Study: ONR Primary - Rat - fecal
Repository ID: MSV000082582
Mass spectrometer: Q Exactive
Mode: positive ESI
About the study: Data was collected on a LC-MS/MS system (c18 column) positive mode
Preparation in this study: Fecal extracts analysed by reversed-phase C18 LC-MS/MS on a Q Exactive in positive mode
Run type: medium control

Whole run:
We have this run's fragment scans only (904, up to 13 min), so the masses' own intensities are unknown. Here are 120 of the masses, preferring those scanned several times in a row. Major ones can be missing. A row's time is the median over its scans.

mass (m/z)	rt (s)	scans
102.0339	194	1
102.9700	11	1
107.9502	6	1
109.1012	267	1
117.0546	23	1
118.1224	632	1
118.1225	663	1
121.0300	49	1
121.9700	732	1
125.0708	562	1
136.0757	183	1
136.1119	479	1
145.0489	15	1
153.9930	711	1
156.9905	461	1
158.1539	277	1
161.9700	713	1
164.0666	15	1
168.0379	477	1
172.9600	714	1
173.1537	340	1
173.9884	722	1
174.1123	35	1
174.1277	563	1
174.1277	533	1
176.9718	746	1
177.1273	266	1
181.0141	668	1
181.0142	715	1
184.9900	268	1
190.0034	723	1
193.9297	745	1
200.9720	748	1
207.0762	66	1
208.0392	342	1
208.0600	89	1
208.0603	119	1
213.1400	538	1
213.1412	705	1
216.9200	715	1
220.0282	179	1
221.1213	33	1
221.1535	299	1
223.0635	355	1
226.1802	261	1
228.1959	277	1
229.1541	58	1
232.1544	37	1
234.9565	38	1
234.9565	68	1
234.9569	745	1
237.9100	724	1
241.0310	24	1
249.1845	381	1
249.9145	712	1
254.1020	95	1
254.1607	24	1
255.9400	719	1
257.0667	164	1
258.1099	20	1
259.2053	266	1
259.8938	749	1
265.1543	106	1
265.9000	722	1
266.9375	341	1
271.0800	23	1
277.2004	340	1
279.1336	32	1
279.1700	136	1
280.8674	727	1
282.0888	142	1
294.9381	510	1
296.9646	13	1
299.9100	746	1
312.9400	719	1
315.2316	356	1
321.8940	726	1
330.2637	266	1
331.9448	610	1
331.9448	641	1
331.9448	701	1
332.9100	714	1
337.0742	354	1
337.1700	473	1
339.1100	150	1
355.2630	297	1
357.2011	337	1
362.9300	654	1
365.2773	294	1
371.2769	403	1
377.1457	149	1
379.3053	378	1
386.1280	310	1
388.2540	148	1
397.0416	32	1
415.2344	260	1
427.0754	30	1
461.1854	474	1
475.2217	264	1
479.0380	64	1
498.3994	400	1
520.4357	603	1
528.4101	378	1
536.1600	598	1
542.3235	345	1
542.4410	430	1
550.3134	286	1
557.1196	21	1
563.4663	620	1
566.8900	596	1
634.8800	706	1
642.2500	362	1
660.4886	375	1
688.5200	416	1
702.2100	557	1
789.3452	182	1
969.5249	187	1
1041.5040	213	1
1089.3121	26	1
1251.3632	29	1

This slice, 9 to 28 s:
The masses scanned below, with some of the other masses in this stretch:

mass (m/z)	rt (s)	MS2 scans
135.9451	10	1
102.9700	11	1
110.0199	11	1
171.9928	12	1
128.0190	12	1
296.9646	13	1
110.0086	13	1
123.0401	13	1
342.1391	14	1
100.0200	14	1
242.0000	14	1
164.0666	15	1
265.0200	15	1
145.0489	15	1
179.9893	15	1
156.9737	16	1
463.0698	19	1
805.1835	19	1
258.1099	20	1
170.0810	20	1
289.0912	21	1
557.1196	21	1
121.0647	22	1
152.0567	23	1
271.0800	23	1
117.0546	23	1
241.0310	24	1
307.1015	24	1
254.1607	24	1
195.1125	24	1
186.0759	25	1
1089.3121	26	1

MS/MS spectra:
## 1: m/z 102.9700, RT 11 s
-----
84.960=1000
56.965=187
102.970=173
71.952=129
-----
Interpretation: Reads as inorganic or metal-containing ion.

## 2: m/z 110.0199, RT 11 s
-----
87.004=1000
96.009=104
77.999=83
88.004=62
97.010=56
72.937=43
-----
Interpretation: Reads as inorganic or metal-containing ion. This scan alone may not settle the call.

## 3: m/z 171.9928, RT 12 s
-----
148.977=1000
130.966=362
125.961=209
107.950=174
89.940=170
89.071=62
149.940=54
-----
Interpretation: Reads as inorganic or metal-containing ion.

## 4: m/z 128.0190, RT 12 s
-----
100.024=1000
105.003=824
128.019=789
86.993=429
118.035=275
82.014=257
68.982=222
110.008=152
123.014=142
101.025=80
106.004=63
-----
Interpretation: Likely magnesium adduct ion: MgC3H6NO3+.

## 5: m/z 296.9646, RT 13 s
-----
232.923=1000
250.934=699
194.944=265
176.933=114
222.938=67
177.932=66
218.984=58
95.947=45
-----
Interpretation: Reads as inorganic or metal-containing ion.

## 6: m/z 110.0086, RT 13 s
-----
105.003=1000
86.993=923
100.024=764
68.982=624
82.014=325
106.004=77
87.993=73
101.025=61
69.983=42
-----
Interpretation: Likely magnesium adduct ion: MgC3H4NO2+.

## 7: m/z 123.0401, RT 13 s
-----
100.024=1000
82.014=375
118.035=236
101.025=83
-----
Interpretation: Likely magnesium adduct ion: MgC4H7N2O+.

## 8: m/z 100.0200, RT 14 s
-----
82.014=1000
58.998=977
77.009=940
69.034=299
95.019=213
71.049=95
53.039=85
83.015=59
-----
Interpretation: Formula: undetermined. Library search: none.

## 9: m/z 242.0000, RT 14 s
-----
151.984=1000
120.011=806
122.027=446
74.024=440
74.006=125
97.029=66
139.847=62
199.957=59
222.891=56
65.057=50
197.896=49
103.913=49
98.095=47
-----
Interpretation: Reads as inorganic or metal-containing ion. This scan alone may not settle the call.

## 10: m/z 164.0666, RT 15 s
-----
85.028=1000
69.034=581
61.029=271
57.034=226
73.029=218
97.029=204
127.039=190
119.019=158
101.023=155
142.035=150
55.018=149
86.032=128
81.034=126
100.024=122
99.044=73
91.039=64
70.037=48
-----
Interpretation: Fragments with one fitting formula: 99.044 C5H7O2+, 97.029 C5H5O2+, 91.039 C3H7O3+, 85.028 C4H5O2+, 81.034 C5H5O+, 73.029 C3H5O2+, 69.034 C4H5O+, 61.029 C2H5O2+. Ranked ion formulas (unconfirmed): C4H10N3O4+ 0.45. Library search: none.

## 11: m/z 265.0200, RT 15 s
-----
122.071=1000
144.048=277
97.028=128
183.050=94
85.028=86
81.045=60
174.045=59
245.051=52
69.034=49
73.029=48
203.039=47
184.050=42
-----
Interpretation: Fragments with one fitting formula: 97.028 C5H5O2+. Formula: undetermined. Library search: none.

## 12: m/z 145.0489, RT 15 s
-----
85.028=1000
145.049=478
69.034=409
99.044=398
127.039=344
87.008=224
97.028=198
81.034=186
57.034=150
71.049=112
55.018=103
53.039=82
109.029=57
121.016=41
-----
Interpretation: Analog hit: Monomethyl glutaric acid | COC(=O)CCCC(=O)O | [M+H-H2O]+ | delta +15.9949 | +O. That gives C6H9O4+. Reads as an extra oxygen (hydroxylated or oxidized form). The scaffold is a hypothesis.
Peaks: 53.039 = C4H5+ loss of C2H4O4; 55.018 = C3H3O+ loss of C3H6O3; 57.034 = C3H5O+ loss of C3H4O3; 69.034 = C4H5O+ loss of C2H4O3; 71.049 = C4H7O+ loss of C2H2O3; 81.034 = C5H5O+ loss of CH2O2 + H2O; 85.028 = C4H5O2+ loss of C2H4O2; 97.028 = C5H5O2+ loss of CH4O2; 99.044 = C5H7O2+ loss of CH2O2; 127.039 = C6H7O3+ loss of H2O; 145.049 = C6H9O4+ precursor

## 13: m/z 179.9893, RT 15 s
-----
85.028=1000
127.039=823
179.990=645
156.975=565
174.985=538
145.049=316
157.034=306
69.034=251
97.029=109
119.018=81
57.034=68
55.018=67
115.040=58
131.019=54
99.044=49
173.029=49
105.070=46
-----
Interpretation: Fragments with one fitting formula: 55.018 C3H3O+. Formula: undetermined. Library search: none.

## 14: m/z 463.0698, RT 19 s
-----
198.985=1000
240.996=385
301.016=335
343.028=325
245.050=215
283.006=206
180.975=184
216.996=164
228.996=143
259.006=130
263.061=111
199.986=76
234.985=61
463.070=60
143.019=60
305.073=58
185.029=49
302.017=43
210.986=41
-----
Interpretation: Neutral losses: C6H10O5 to 301.016, C6H12O6 to 283.006. Formula: undetermined. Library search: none.

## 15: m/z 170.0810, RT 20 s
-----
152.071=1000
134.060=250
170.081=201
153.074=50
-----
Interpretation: [M+H]+ of C8H11NO3, probably pyridoxine, Cc1ncc(CO)c(CO)c1O.
Chance of each structure for C8H11NO3 [M+H]+: pyridoxine, Cc1ncc(CO)c(CO)c1O, p=80%; not listed, p=20%
Peaks: 134.060 = C8H8NO+ loss of 2 H2O; 152.071 = C8H10NO2+ loss of H2O; 170.081 = C8H12NO3+ precursor

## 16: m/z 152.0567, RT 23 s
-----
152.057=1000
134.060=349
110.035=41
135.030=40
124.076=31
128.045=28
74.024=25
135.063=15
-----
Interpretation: Composition C5H6N5O+; not identified further.

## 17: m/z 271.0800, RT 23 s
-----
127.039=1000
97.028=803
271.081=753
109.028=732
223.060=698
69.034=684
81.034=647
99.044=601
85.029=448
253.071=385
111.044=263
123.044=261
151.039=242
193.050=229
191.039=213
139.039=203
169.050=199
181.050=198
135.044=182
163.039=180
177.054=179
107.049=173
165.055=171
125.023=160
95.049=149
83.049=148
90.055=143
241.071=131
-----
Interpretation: Composition C12H15O7+; not identified further.
Peaks: 69.034 = C4H5O+; 81.034 = C5H5O+ loss of C7H10O6; 83.049 = C5H7O+ loss of C7H8O6; 85.029 = C4H5O2+ loss of C8H10O5; 95.049 = C6H7O+ loss of C6H8O6; 97.028 = C5H5O2+ loss of C7H10O5; 99.044 = C5H7O2+ loss of C7H8O5; 107.049 = C7H7O+ loss of C5H8O6; 109.028 = C6H5O2+ loss of C6H10O5; 111.044 = C6H7O2+ loss of C6H8O5; 123.044 = C7H7O2+ loss of C5H8O5; 125.023 = C6H5O3+ loss of C6H10O4; 127.039 = C6H7O3+ loss of C6H8O4; 135.044 = C8H7O2+ loss of C4H8O5; 139.039 = C7H7O3+ loss of C5H8O4; 151.039 = C8H7O3+ loss of C4H8O4; 163.039 = C9H7O3+ loss of C3H8O4; 165.055 = C9H9O3+ loss of C3H6O4; 169.050 = C8H9O4+ loss of C4H6O3; 177.054 = C10H9O3+ loss of C2H6O4; 181.050 = C9H9O4+ loss of C3H6O3; 193.050 = C10H9O4+ loss of C2H6O3; 223.060 = C11H11O5+ loss of CH4O2; 241.071 = C11H13O6+ loss of CH2O; 253.071 = C12H13O6+ loss of H2O; 271.081 = C12H15O7+ precursor

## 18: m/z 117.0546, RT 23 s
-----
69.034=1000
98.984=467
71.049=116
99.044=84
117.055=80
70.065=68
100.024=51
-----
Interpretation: Composition C5H9O3+; not identified further.
Chance of each structure: 3,7-dioxabicyclo[4.1.0]heptan-5-ol, OC1COCC2OC12 as [M+H]+, p=8%; 2,6-dioxabicyclo[3.2.0]heptan-4-ol, OC1COC2COC12 as [M+H]+, p=4%; 2,5-Anhydro-xylitol, OCC1OCC(O)C1O as [M+H-H2O]+, p=4%; 2-(hydroxymethyl)-2,3-dihydrofuran-3-ol, OCC1OC=CC1O as [M+H]+, p=3%; not listed, p=81%
Peaks: 69.034 = C4H5O+ loss of CH4O2; 71.049 = C4H7O+ loss of CH2O2; 99.044 = C5H7O2+ loss of H2O; 117.055 = C5H9O3+ precursor

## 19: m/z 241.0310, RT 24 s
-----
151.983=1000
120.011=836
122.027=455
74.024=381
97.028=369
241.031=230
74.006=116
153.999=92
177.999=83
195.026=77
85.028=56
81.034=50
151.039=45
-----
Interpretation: Neutral formula C6H12N2O4S2 ([M+H]+); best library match Cystine, SMILES NC(CSSCC(N)C(=O)O)C(=O)O.
Peaks: 74.006 = C2H4NS+ loss of C4H9NO4S; 74.024 = C2H4NO2+ loss of C4H9NO2S2; 120.011 = C3H6NO2S+ loss of C3H7NO2S; 122.027 = C3H8NO2S+ loss of C3H5NO2S; 151.983 = C3H6NO2S2+ loss of C3H7NO2; 153.999 = C3H8NO2S2+ loss of C3H5NO2; 177.999 = C5H8NO2S2+ loss of CH5NO2; 195.026 = C5H11N2O2S2+ loss of CH2O2; 241.031 = C6H13N2O4S2+ precursor

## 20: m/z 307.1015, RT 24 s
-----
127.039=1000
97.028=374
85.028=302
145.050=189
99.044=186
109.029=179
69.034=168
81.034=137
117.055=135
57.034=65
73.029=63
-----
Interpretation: Composition C12H19O9+; not identified further.
Peaks: 57.034 = C3H5O+; 69.034 = C4H5O+; 73.029 = C3H5O2+; 81.034 = C5H5O+; 85.028 = C4H5O2+; 97.028 = C5H5O2+; 99.044 = C5H7O2+; 109.029 = C6H5O2+ loss of C6H14O7; 117.055 = C5H9O3+ loss of C7H10O6; 127.039 = C6H7O3+ loss of C6H12O6; 145.050 = C6H9O4+ loss of C6H10O5

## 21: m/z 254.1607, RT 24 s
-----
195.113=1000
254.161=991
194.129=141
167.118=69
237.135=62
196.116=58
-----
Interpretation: Tentatively Verpacamide A, NC(N)=NCCCC1NC(=O)C2CCCN2C1=O or a related isomer (C11H19N5O2, [M+H]+).
Peaks: 167.118 = C9H15N2O+ loss of C2H5N3O; 194.129 = C10H16N3O+ loss of CH4N2O; 195.113 = C10H15N2O2+ loss of CH5N3; 237.135 = C11H17N4O2+ loss of NH3; 254.161 = C11H20N5O2+ precursor

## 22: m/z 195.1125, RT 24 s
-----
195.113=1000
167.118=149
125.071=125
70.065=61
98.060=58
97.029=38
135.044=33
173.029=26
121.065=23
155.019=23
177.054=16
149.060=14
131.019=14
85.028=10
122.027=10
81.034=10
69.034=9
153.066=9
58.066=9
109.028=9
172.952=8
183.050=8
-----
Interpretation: Tentatively O=C1C2CCCN2C(=O)C2CCCN12 or a related isomer (C10H14N2O2, [M+H]+). Likely class: Carboxylic acids and derivatives.
Peaks: 58.066 = C3H8N+ loss of C7H7NO2; 69.034 = C4H5O+ loss of C6H10N2O; 70.065 = C4H8N+ loss of C6H7NO2; 81.034 = C5H5O+ loss of C5H10N2O; 85.028 = C4H5O2+ loss of C6H10N2; 97.029 = C5H5O2+ loss of C5H10N2; 98.060 = C5H8NO+ loss of C5H7NO; 109.028 = C6H5O2+ loss of C4H10N2; 121.065 = C8H9O+ loss of C2H6N2O; 125.071 = C6H9N2O+ loss of C4H6O; 135.044 = C8H7O2+ loss of C2H8N2; 149.060 = C9H9O2+ loss of CH6N2; 153.066 = C7H9N2O2+ loss of C3H6; 167.118 = C9H15N2O+ loss of CO; 195.113 = C10H15N2O2+ precursor

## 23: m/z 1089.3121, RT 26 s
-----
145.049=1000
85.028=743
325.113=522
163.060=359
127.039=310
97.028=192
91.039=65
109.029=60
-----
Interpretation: Fragments with one fitting formula: 163.060 C6H11O5+, 145.049 C6H9O4+, 127.039 C6H7O3+, 109.029 C6H5O2+, 97.028 C5H5O2+, 91.039 C3H7O3+, 85.028 C4H5O2+. Possible markers: 163.060 (hexose oxonium). Formula: undetermined. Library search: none.

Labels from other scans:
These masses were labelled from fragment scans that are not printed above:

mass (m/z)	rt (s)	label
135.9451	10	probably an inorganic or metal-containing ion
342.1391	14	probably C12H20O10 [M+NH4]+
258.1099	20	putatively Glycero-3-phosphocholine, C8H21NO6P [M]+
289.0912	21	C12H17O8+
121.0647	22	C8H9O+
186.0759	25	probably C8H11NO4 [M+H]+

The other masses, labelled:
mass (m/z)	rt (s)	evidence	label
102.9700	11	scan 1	probably an inorganic or metal-containing ion
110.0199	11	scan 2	probably an inorganic or metal-containing ion
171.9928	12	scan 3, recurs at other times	probably an inorganic or metal-containing ion (perhaps background, or a peak's tail)
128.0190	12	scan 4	probably a magnesium adduct ion
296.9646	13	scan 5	probably an inorganic or metal-containing ion
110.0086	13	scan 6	probably a magnesium adduct ion
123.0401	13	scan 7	probably a magnesium adduct ion
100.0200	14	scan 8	unknown
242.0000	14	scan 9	probably an inorganic or metal-containing ion
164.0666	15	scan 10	unknown
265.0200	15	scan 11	unknown
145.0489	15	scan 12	C6H9O4+
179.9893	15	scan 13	unknown
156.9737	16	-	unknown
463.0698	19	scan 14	unknown
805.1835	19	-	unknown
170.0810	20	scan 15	likely pyridoxine, C8H11NO3 [M+H]+
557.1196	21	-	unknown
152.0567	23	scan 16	probably C5H6N5O+
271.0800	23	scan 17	C12H15O7+
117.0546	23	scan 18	C5H9O3+
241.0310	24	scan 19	putatively Cystine, C6H12N2O4S2 [M+H]+
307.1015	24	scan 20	C12H19O9+
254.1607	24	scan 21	tentatively Verpacamide A or an isomer, C11H19N5O2 [M+H]+
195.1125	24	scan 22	tentatively O=C1C2CCCN2C(=O)C2CCCN12 or an isomer, C10H14N2O2 [M+H]+
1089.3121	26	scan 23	unknown